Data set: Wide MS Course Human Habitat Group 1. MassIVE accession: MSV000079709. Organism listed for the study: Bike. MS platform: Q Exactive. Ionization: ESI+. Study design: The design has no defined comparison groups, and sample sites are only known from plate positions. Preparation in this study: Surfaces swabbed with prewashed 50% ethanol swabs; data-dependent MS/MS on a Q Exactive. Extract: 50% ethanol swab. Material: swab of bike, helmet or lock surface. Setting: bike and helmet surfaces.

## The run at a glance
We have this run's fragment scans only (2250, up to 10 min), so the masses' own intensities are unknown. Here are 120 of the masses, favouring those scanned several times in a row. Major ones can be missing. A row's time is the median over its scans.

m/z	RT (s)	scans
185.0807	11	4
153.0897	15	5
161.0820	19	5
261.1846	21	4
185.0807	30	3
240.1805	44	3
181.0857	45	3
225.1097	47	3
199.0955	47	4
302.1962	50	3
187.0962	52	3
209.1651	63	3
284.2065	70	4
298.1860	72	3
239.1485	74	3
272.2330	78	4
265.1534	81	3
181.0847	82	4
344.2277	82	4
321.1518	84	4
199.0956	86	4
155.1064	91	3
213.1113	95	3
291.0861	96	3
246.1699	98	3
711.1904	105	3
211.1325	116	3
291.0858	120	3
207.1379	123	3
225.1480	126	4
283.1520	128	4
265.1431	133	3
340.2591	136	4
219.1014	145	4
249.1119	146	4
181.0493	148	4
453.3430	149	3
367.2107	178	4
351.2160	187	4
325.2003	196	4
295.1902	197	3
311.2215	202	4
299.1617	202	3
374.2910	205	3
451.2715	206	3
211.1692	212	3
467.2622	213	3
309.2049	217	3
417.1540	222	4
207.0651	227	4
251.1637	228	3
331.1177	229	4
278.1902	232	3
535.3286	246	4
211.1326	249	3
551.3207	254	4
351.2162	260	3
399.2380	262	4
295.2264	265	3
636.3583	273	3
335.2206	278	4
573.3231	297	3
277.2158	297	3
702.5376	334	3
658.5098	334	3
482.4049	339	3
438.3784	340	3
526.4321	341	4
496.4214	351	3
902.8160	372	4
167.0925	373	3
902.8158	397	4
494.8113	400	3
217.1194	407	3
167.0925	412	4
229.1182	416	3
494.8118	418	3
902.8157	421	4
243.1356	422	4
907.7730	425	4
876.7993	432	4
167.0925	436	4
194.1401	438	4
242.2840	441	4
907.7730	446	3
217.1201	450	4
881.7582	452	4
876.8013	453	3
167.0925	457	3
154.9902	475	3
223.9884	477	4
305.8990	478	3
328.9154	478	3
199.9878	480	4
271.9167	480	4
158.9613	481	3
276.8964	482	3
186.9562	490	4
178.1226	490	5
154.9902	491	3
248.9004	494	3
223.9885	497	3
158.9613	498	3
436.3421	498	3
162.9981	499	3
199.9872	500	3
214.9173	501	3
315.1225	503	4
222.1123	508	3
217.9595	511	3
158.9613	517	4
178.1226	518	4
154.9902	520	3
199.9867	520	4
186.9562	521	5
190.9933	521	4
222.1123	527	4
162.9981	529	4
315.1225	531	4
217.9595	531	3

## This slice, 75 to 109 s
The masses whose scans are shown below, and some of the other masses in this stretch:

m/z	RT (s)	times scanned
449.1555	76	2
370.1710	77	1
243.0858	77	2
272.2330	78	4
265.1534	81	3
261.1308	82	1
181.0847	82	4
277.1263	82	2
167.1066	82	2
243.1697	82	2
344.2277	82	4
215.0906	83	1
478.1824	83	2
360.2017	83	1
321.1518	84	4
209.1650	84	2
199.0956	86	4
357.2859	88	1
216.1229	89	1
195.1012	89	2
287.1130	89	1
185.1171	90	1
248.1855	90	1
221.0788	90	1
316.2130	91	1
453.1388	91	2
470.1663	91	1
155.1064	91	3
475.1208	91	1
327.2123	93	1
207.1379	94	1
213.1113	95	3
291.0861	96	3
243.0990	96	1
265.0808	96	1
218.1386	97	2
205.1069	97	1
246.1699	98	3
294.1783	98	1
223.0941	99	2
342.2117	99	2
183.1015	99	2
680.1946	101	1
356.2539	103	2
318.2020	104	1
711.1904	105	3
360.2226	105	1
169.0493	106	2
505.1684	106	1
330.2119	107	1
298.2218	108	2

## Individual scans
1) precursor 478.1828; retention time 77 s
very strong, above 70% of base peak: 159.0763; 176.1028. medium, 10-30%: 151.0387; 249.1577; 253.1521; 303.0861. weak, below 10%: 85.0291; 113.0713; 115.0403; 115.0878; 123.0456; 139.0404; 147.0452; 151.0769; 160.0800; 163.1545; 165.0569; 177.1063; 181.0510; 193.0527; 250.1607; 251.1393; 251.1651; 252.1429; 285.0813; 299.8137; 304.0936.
Small ions: 159.0763 C6H11N2O3+, 113.0713 C5H9N2O+.

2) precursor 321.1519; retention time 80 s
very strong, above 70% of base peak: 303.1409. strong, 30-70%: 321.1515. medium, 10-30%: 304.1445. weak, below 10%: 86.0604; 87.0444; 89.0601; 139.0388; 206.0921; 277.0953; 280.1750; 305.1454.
Losses from the precursor: H2O to 303.1409. Ranked ion formulas (unconfirmed): C12H26NaO8+, score 0.51; C18H25O3S+, score 0.21. Top candidate: [M+Na]+ of C12H26O8.

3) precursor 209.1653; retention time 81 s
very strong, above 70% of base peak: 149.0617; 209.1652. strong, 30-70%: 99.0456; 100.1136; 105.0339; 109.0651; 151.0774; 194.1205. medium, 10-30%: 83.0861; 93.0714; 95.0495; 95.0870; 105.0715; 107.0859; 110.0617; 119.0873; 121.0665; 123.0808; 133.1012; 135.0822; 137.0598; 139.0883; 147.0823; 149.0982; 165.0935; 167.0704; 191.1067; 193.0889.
Tentative composition C12H21N2O+. This scan alone may not settle the call. Much of the strong signal is not assigned to this ion.

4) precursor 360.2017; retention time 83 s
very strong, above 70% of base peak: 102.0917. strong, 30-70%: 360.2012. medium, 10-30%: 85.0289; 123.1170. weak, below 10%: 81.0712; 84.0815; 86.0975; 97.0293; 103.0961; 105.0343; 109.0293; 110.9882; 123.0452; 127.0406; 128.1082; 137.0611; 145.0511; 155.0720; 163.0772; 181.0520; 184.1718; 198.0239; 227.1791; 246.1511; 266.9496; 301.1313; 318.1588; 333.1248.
Likely formula C17H29NO7 ([M+H]+, ion C17H30NO7+). This scan alone may not settle the call.
Annotated peaks: 85.0289 = C4H5O2+; 102.0917 = C5H12NO+; 123.1170 = C9H15+; 360.2012 = C17H30NO7+ (precursor)
Structure candidates for C17H29NO7 [M+H]+, most likely first: CC1(C)CC(OC(=O)CC(CC(=O)O)C(=O)O)CC(C)(C)N1CCO (in silico), p=0.11; none of these, p=0.89

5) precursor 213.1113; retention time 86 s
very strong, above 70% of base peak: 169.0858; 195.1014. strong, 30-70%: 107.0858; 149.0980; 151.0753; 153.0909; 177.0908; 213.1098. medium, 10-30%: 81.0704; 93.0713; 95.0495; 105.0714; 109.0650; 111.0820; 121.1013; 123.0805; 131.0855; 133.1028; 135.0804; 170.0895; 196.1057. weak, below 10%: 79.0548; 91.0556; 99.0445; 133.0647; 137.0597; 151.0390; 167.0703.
Tentative composition C11H17O4+. This scan alone may not settle the call.
Annotated peaks: 79.0548 = C6H7+; 81.0704 = C6H9+; 95.0495 = C6H7O+; 99.0445 = C5H7O2+; 107.0858 = C8H11+; 109.0650 = C7H9O+; 121.1013 = C9H13+ (loss of C2H4O4); 131.0855 = C10H11+; 133.0647 = C9H9O+; 137.0597 = C8H9O2+ (loss of C3H8O2); 151.0390 = C8H7O3+; 151.0753 = C9H11O2+ (loss of C2H6O2); 153.0909 = C9H13O2+ (loss of C2H4O2); 167.0703 = C9H11O3+ (loss of C2H6O); 169.0858 = C9H13O3+ (loss of C2H4O); 177.0908 = C11H13O2+ (loss of 2 H2O); 195.1014 = C11H15O3+ (loss of H2O)

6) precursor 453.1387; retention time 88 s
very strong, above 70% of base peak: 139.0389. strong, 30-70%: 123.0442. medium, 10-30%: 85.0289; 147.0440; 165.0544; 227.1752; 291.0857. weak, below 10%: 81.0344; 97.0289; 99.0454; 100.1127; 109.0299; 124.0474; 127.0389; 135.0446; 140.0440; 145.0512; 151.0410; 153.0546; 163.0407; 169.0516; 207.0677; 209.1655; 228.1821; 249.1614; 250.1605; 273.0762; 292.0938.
Likely formula C21H24O11 ([M+H]+, ion C21H25O11+).
Annotated peaks: 85.0289 = C4H5O2+; 97.0289 = C5H5O2+; 123.0442 = C7H7O2+; 127.0389 = C6H7O3+; 139.0389 = C7H7O3+; 147.0440 = C9H7O2+; 165.0544 = C9H9O3+; 273.0762 = C15H13O5+; 291.0857 = C15H15O6+
Structure candidates for C21H24O11 [M+H]+, most likely first: Catechin 7-O-glucopyranoside, OCC1OC(Oc2cc(O)c3c(c2)OC(c2ccc(O)c(O)c2)C(O)C3)C(O)C(O)C1O, p=0.50; Catechin-5-O-glucoside, OCC1OC(Oc2cc(O)cc3c2CC(O)C(c2ccc(O)c(O)c2)O3)C(O)C(O)C1O, p=0.17; Catechin 4'-O-glucopyranoside, OCC1OC(Oc2ccc(C3Oc4cc(O)cc(O)c4CC3O)cc2O)C(O)C(O)C1O, p=0.07; Catechin 3'-glucoside, OCC1OC(Oc2cc(C3Oc4cc(O)cc(O)c4CC3O)ccc2O)C(O)C(O)C1O, p=0.05; none of these, p=0.21

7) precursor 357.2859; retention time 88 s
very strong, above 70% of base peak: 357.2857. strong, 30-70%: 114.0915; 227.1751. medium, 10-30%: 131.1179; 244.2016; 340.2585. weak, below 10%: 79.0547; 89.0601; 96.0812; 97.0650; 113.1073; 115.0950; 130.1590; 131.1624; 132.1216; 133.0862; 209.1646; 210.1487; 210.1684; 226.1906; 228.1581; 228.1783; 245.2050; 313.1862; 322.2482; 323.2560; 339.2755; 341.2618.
Likely formula C18H36N4O3 ([M+H]+, ion C18H37N4O3+).
Annotated peaks: 96.0812 = C6H10N+; 113.1073 = C6H13N2+; 114.0915 = C6H12NO+; 130.1590 = C8H20N+; 131.1179 = C6H15N2O+; 209.1646 = C12H21N2O+; 227.1751 = C12H23N2O2+; 244.2016 = C12H26N3O2+; 322.2482 = C18H32N3O2+ (loss of H2O + NH3); 339.2755 = C18H35N4O2+ (loss of H2O); 340.2585 = C18H34N3O3+ (loss of NH3); 357.2857 = C18H37N4O3+ (precursor)
Structure candidates for C18H36N4O3 [M+H]+, most likely first: NCCCCCC(=O)NCCCCCC(=O)NCCCCCC(N)=O (in silico), p=0.21; none of these, p=0.79

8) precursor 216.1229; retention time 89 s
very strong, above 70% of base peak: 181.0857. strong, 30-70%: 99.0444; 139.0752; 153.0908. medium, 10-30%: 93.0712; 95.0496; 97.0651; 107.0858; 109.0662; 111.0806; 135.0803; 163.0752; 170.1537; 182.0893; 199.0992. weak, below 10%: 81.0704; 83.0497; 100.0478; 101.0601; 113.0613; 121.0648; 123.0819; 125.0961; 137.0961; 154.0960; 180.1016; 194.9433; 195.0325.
The ion is C10H18NO4+. May be an in-source fragment.
Annotated peaks: 81.0704 = C6H9+; 83.0497 = C5H7O+; 95.0496 = C6H7O+; 97.0651 = C6H9O+; 99.0444 = C5H7O2+; 101.0601 = C5H9O2+; 107.0858 = C8H11+; 111.0806 = C7H11O+; 121.0648 = C8H9O+; 125.0961 = C8H13O+ (loss of C2H5NO3); 137.0961 = C9H13O+ (loss of CH5NO3); 139.0752 = C8H11O2+ (loss of C2H7NO2); 153.0908 = C9H13O2+ (loss of CH5NO2); 163.0752 = C10H11O2+ (loss of 2 H2O + NH3); 180.1016 = C10H14NO2+ (loss of 2 H2O); 181.0857 = C10H13O3+ (loss of H2O + NH3)

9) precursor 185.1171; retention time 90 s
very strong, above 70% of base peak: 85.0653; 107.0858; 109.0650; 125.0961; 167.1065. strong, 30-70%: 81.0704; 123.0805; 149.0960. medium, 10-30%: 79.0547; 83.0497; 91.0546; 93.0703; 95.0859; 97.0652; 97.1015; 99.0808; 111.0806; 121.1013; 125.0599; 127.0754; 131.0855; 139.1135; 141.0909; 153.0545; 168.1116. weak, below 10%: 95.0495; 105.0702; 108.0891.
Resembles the [M+H]+ spectrum of 6-[(2Z)-pent-2-en-1-yl]oxan-2-one (CCC=CCC1CCCC(=O)O1, m/z 169.1223); the precursor differs by +O. (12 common, 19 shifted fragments) Likely C10H16O3, observed as [M+H]+. The link is tentative.
Annotated peaks: 79.0547 = C6H7+; 81.0704 = C6H9+; 83.0497 = C5H7O+; 85.0653 = C5H9O+; 91.0546 = C7H7+; 93.0703 = C7H9+ (loss of C3H8O3); 95.0495 = C6H7O+ (loss of C4H10O2); 95.0859 = C7H11+ (loss of C3H6O3); 97.0652 = C6H9O+ (loss of C4H8O2); 97.1015 = C7H13+ (loss of C3H4O3); 99.0808 = C6H11O+ (loss of C4H6O2); 105.0702 = C8H9+; 107.0858 = C8H11+ (loss of C2H6O3); 109.0650 = C7H9O+ (loss of C3H8O2); 111.0806 = C7H11O+ (loss of C3H6O2); 125.0599 = C7H9O2+ (loss of C3H8O); 125.0961 = C8H13O+ (loss of C2H4O2); 127.0754 = C7H11O2+ (loss of C3H6O); 141.0909 = C8H13O2+ (loss of C2H4O); 149.0960 = C10H13O+ (loss of 2 H2O); 167.1065 = C10H15O2+ (loss of H2O)

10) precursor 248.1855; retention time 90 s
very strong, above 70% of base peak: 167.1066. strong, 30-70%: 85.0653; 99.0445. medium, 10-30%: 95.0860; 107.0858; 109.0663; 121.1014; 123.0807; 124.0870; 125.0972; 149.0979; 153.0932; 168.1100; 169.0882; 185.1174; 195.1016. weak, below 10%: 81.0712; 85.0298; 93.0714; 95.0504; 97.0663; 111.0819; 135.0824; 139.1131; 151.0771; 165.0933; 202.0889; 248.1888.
Likely formula C12H22O4 ([M+NH4]+, ion C12H26NO4+).
Annotated peaks: 85.0653 = C5H9O+; 95.0860 = C7H11+; 99.0445 = C5H7O2+; 107.0858 = C8H11+; 121.1014 = C9H13+; 125.0972 = C8H13O+; 167.1066 = C10H15O2+; 185.1174 = C10H17O3+; 248.1888 = C12H26NO4+ (precursor)

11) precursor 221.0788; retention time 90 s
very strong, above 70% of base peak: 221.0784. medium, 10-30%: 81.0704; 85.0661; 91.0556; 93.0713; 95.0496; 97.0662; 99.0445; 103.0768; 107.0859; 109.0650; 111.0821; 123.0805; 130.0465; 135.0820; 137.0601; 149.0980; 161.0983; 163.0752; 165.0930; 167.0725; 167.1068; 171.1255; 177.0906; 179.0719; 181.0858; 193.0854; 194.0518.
Likely formula C10H14O4 ([M+Na]+, ion C10H14NaO4+).

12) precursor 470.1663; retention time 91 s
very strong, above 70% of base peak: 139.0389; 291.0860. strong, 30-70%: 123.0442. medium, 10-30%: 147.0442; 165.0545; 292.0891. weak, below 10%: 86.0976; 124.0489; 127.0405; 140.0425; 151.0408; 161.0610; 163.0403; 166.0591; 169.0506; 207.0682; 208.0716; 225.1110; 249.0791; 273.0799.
Elutes with scan 6, and together they fit one molecule, C21H24O11, as [M+H]+ there and [M+NH4]+ here. Tentatively Catechin 7-O-glucopyranoside, OCC1OC(Oc2cc(O)c3c(c2)OC(c2ccc(O)c(O)c2)C(O)C3)C(O)C(O)C1O or a related isomer (C21H24O11, [M+NH4]+). Class: Flavonoids.
Annotated peaks: 123.0442 = C7H7O2+; 139.0389 = C7H7O3+; 147.0442 = C9H7O2+; 165.0545 = C9H9O3+; 291.0860 = C15H15O6+
Structure candidates for C21H24O11 [M+NH4]+, most likely first: Catechin 7-O-glucopyranoside, OCC1OC(Oc2cc(O)c3c(c2)OC(c2ccc(O)c(O)c2)C(O)C3)C(O)C(O)C1O, p=0.38; Catechin 3-O-glucose, OCC1OC(OC2Cc3c(O)cc(O)cc3OC2c2ccc(O)c(O)c2)C(O)C(O)C1O, p=0.11; Catechin-5-O-glucoside, OCC1OC(Oc2cc(O)cc3c2CC(O)C(c2ccc(O)c(O)c2)O3)C(O)C(O)C1O, p=0.10; Catechin 3'-glucoside, OCC1OC(Oc2cc(C3Oc4cc(O)cc(O)c4CC3O)ccc2O)C(O)C(O)C1O, p=0.04; Catechin 4'-O-glucopyranoside, OCC1OC(Oc2ccc(C3Oc4cc(O)cc(O)c4CC3O)cc2O)C(O)C(O)C1O, p=0.04; none of these, p=0.33

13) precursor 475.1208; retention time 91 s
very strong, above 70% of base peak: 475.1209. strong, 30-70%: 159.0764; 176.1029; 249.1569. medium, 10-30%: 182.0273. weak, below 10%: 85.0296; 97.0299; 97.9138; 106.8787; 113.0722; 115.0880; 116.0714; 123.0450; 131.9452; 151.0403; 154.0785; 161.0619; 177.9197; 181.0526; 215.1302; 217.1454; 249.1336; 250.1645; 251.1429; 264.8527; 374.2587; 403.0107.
Appears at about the same time as scan 12, and the two masses fit one molecule, C21H24O11, as [M+NH4]+ there and [M+Na]+ here. So this ion is probably C21H24NaO11+.

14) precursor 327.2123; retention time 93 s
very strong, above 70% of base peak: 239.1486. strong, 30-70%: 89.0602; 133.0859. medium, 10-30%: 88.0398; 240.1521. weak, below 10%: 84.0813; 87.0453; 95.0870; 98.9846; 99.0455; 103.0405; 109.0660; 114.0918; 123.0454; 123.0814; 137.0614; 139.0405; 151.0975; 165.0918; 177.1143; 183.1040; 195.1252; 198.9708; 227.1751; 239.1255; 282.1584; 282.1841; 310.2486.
Likely formula C13H27NO7 ([M+NH4]+, ion C13H31N2O7+).
Annotated peaks: 84.0813 = C5H10N+; 88.0398 = C3H6NO2+; 89.0602 = C4H9O2+; 114.0918 = C6H12NO+; 133.0859 = C6H13O3+; 227.1751 = C12H23N2O2+; 239.1486 = C10H23O6+ (loss of C3H8N2O)

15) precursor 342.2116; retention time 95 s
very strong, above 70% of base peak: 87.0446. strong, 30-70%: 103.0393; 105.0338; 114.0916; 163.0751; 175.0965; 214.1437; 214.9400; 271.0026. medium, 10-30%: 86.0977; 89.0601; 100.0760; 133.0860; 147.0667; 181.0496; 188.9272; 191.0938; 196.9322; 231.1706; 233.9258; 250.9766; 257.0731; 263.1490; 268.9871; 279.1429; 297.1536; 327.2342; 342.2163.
Tentative composition C14H32NO8+.
Annotated peaks: 87.0446 = C4H7O2+; 89.0601 = C4H9O2+; 103.0393 = C4H7O3+; 105.0338 = C7H5O+; 133.0860 = C6H13O3+; 163.0751 = C10H11O2+; 175.0965 = C8H15O4+; 181.0496 = C9H9O4+; 214.1437 = C11H20NO3+; 263.1490 = C12H23O6+; 297.1536 = C12H25O8+ (loss of C2H7N); 342.2163 = C14H32NO8+ (precursor)

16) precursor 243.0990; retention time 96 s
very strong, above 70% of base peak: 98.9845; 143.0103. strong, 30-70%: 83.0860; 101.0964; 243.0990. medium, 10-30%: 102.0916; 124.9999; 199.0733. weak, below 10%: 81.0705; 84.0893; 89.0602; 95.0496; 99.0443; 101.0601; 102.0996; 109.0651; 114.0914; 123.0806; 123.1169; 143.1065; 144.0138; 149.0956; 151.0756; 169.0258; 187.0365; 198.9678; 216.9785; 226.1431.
Tentatively 2-butoxyethyl 2-hydroxyethyl hydrogen phosphate, CCCCOCCOP(=O)(O)OCCO (C8H19O6P, [M+H]+). Class: Organic phosphoric acids and derivatives.
Annotated peaks: 83.0860 = C6H11+; 98.9845 = H4O4P+; 101.0964 = C6H13O+; 124.9999 = C2H6O4P+; 143.0103 = C2H8O5P+; 169.0258 = C4H10O5P+ (loss of C4H10O); 187.0365 = C4H12O6P+ (loss of C4H8); 199.0733 = C6H16O5P+ (loss of C2H4O); 243.0990 = C8H20O6P+ (precursor)
Structure candidates for C8H19O6P [M+H]+, most likely first: 2-butoxyethyl 2-hydroxyethyl hydrogen phosphate, CCCCOCCOP(=O)(O)OCCO, p=0.63; none of these, p=0.37

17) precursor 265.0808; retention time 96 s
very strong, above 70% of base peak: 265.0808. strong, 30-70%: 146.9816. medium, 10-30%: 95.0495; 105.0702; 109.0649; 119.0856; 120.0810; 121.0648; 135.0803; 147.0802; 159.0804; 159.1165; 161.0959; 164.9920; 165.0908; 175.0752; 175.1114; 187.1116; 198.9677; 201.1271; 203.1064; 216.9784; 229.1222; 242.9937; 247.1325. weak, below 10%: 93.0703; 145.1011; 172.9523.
Elutes with scan 16, and together they fit one molecule, C8H19O6P, as [M+H]+ there and [M+Na]+ here. Going by this scan only: Small ions: 121.0648 C8H9O+, 120.0810 C8H10N+, 109.0649 C7H9O+, 105.0702 C8H9+, 95.0495 C6H7O+, 93.0703 C7H9+.

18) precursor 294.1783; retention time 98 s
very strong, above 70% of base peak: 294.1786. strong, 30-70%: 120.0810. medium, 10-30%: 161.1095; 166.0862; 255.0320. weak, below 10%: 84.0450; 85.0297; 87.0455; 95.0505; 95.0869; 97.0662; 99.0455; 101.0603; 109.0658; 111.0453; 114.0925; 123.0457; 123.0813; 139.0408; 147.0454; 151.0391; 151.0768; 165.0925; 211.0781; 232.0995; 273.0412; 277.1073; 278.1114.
The ion is C13H25N3NaO3+. Another ion of the same compound would help confirm this.

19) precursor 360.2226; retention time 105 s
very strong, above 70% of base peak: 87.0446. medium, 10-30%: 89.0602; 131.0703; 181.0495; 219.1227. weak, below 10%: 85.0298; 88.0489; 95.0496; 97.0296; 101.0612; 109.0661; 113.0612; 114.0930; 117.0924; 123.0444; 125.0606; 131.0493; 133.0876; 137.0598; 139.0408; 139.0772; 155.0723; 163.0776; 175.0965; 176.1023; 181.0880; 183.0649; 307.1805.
Tentative composition C14H34NO9+.
Annotated peaks: 87.0446 = C4H7O2+; 89.0602 = C4H9O2+; 95.0496 = C6H7O+; 123.0444 = C7H7O2+; 131.0493 = C9H7O+; 131.0703 = C6H11O3+; 137.0598 = C8H9O2+; 175.0965 = C8H15O4+; 181.0495 = C9H9O4+; 183.0649 = C9H11O4+

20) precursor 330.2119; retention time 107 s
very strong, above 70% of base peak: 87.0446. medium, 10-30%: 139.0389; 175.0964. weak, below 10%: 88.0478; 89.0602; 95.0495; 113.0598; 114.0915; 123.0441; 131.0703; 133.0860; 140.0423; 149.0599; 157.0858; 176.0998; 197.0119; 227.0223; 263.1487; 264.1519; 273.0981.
Small ions: 87.0446 C4H7O2+.

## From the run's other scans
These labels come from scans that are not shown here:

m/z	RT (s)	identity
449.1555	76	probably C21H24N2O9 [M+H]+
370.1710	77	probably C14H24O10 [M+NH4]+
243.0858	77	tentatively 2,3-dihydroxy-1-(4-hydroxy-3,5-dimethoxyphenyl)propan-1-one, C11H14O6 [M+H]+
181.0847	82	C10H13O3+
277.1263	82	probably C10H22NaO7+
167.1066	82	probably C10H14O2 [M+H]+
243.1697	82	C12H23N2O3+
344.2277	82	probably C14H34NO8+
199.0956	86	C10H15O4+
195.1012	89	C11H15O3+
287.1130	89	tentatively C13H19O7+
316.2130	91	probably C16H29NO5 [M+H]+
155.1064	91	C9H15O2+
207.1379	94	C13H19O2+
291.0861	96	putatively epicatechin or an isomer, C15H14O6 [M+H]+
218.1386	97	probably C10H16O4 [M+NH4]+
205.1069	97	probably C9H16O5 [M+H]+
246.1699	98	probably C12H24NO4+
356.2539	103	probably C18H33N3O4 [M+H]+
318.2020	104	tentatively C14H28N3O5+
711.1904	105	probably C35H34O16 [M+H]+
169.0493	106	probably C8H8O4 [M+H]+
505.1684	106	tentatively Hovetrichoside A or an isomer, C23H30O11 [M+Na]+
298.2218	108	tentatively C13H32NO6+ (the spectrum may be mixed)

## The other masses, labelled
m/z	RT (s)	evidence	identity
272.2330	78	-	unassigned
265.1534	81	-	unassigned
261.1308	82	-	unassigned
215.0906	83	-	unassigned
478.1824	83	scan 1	unassigned
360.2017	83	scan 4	probably C17H29NO7 [M+H]+
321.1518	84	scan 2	unassigned
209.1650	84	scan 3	tentatively C12H21N2O+ (the spectrum may be mixed)
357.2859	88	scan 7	probably C18H36N4O3 [M+H]+
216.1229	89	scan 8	C10H18NO4+
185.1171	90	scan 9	probably C10H16O3 [M+H]+
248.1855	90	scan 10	probably C12H22O4 [M+NH4]+
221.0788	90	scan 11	probably C10H14O4 [M+Na]+
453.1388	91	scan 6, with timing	probably [M+H]+ of the molecule that gives 470.1663 (tentatively Catechin 7-O-glucopyranoside or an isomer)
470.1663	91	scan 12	tentatively Catechin 7-O-glucopyranoside or an isomer, C21H24O11 [M+NH4]+
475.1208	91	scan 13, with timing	probably [M+Na]+ of the molecule that gives 470.1663 (tentatively Catechin 7-O-glucopyranoside or an isomer)
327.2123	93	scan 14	probably C13H27NO7 [M+NH4]+
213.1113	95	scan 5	tentatively C11H17O4+
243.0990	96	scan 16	tentatively 2-butoxyethyl 2-hydroxyethyl hydrogen phosphate, C8H19O6P [M+H]+, usually a lab contaminant
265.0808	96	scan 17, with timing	probably [M+Na]+ of the molecule that gives 243.0990 (C8H19O6P), usually a lab contaminant
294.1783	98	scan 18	probably C13H25N3NaO3+
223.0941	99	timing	probably [M+Na]+ of the molecule that gives 218.1386 (C10H16O4)
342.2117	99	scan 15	tentatively C14H32NO8+
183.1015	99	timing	probably [M+H-H2O]+ of the molecule that gives 218.1386 (C10H16O4)
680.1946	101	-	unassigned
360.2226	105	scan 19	tentatively C14H34NO9+
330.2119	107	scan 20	unassigned

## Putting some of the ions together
- At 91 s, 3 masses probably come from one molecule, tentatively Catechin 7-O-glucopyranoside or an isomer (C21H24O11): 470.1663 [M+NH4]+, 453.1388 [M+H]+ and 475.1208 [M+Na]+.
- At 96 s, 2 masses probably come from one molecule, tentatively 2-butoxyethyl 2-hydroxyethyl hydrogen phosphate (C8H19O6P), usually a lab contaminant: 243.0990 [M+H]+ and 265.0808 [M+Na]+.
- At 97 s, 3 masses probably come from one molecule, C10H16O4: 218.1386 [M+NH4]+, 223.0941 [M+Na]+ and 183.1015 [M+H-H2O]+.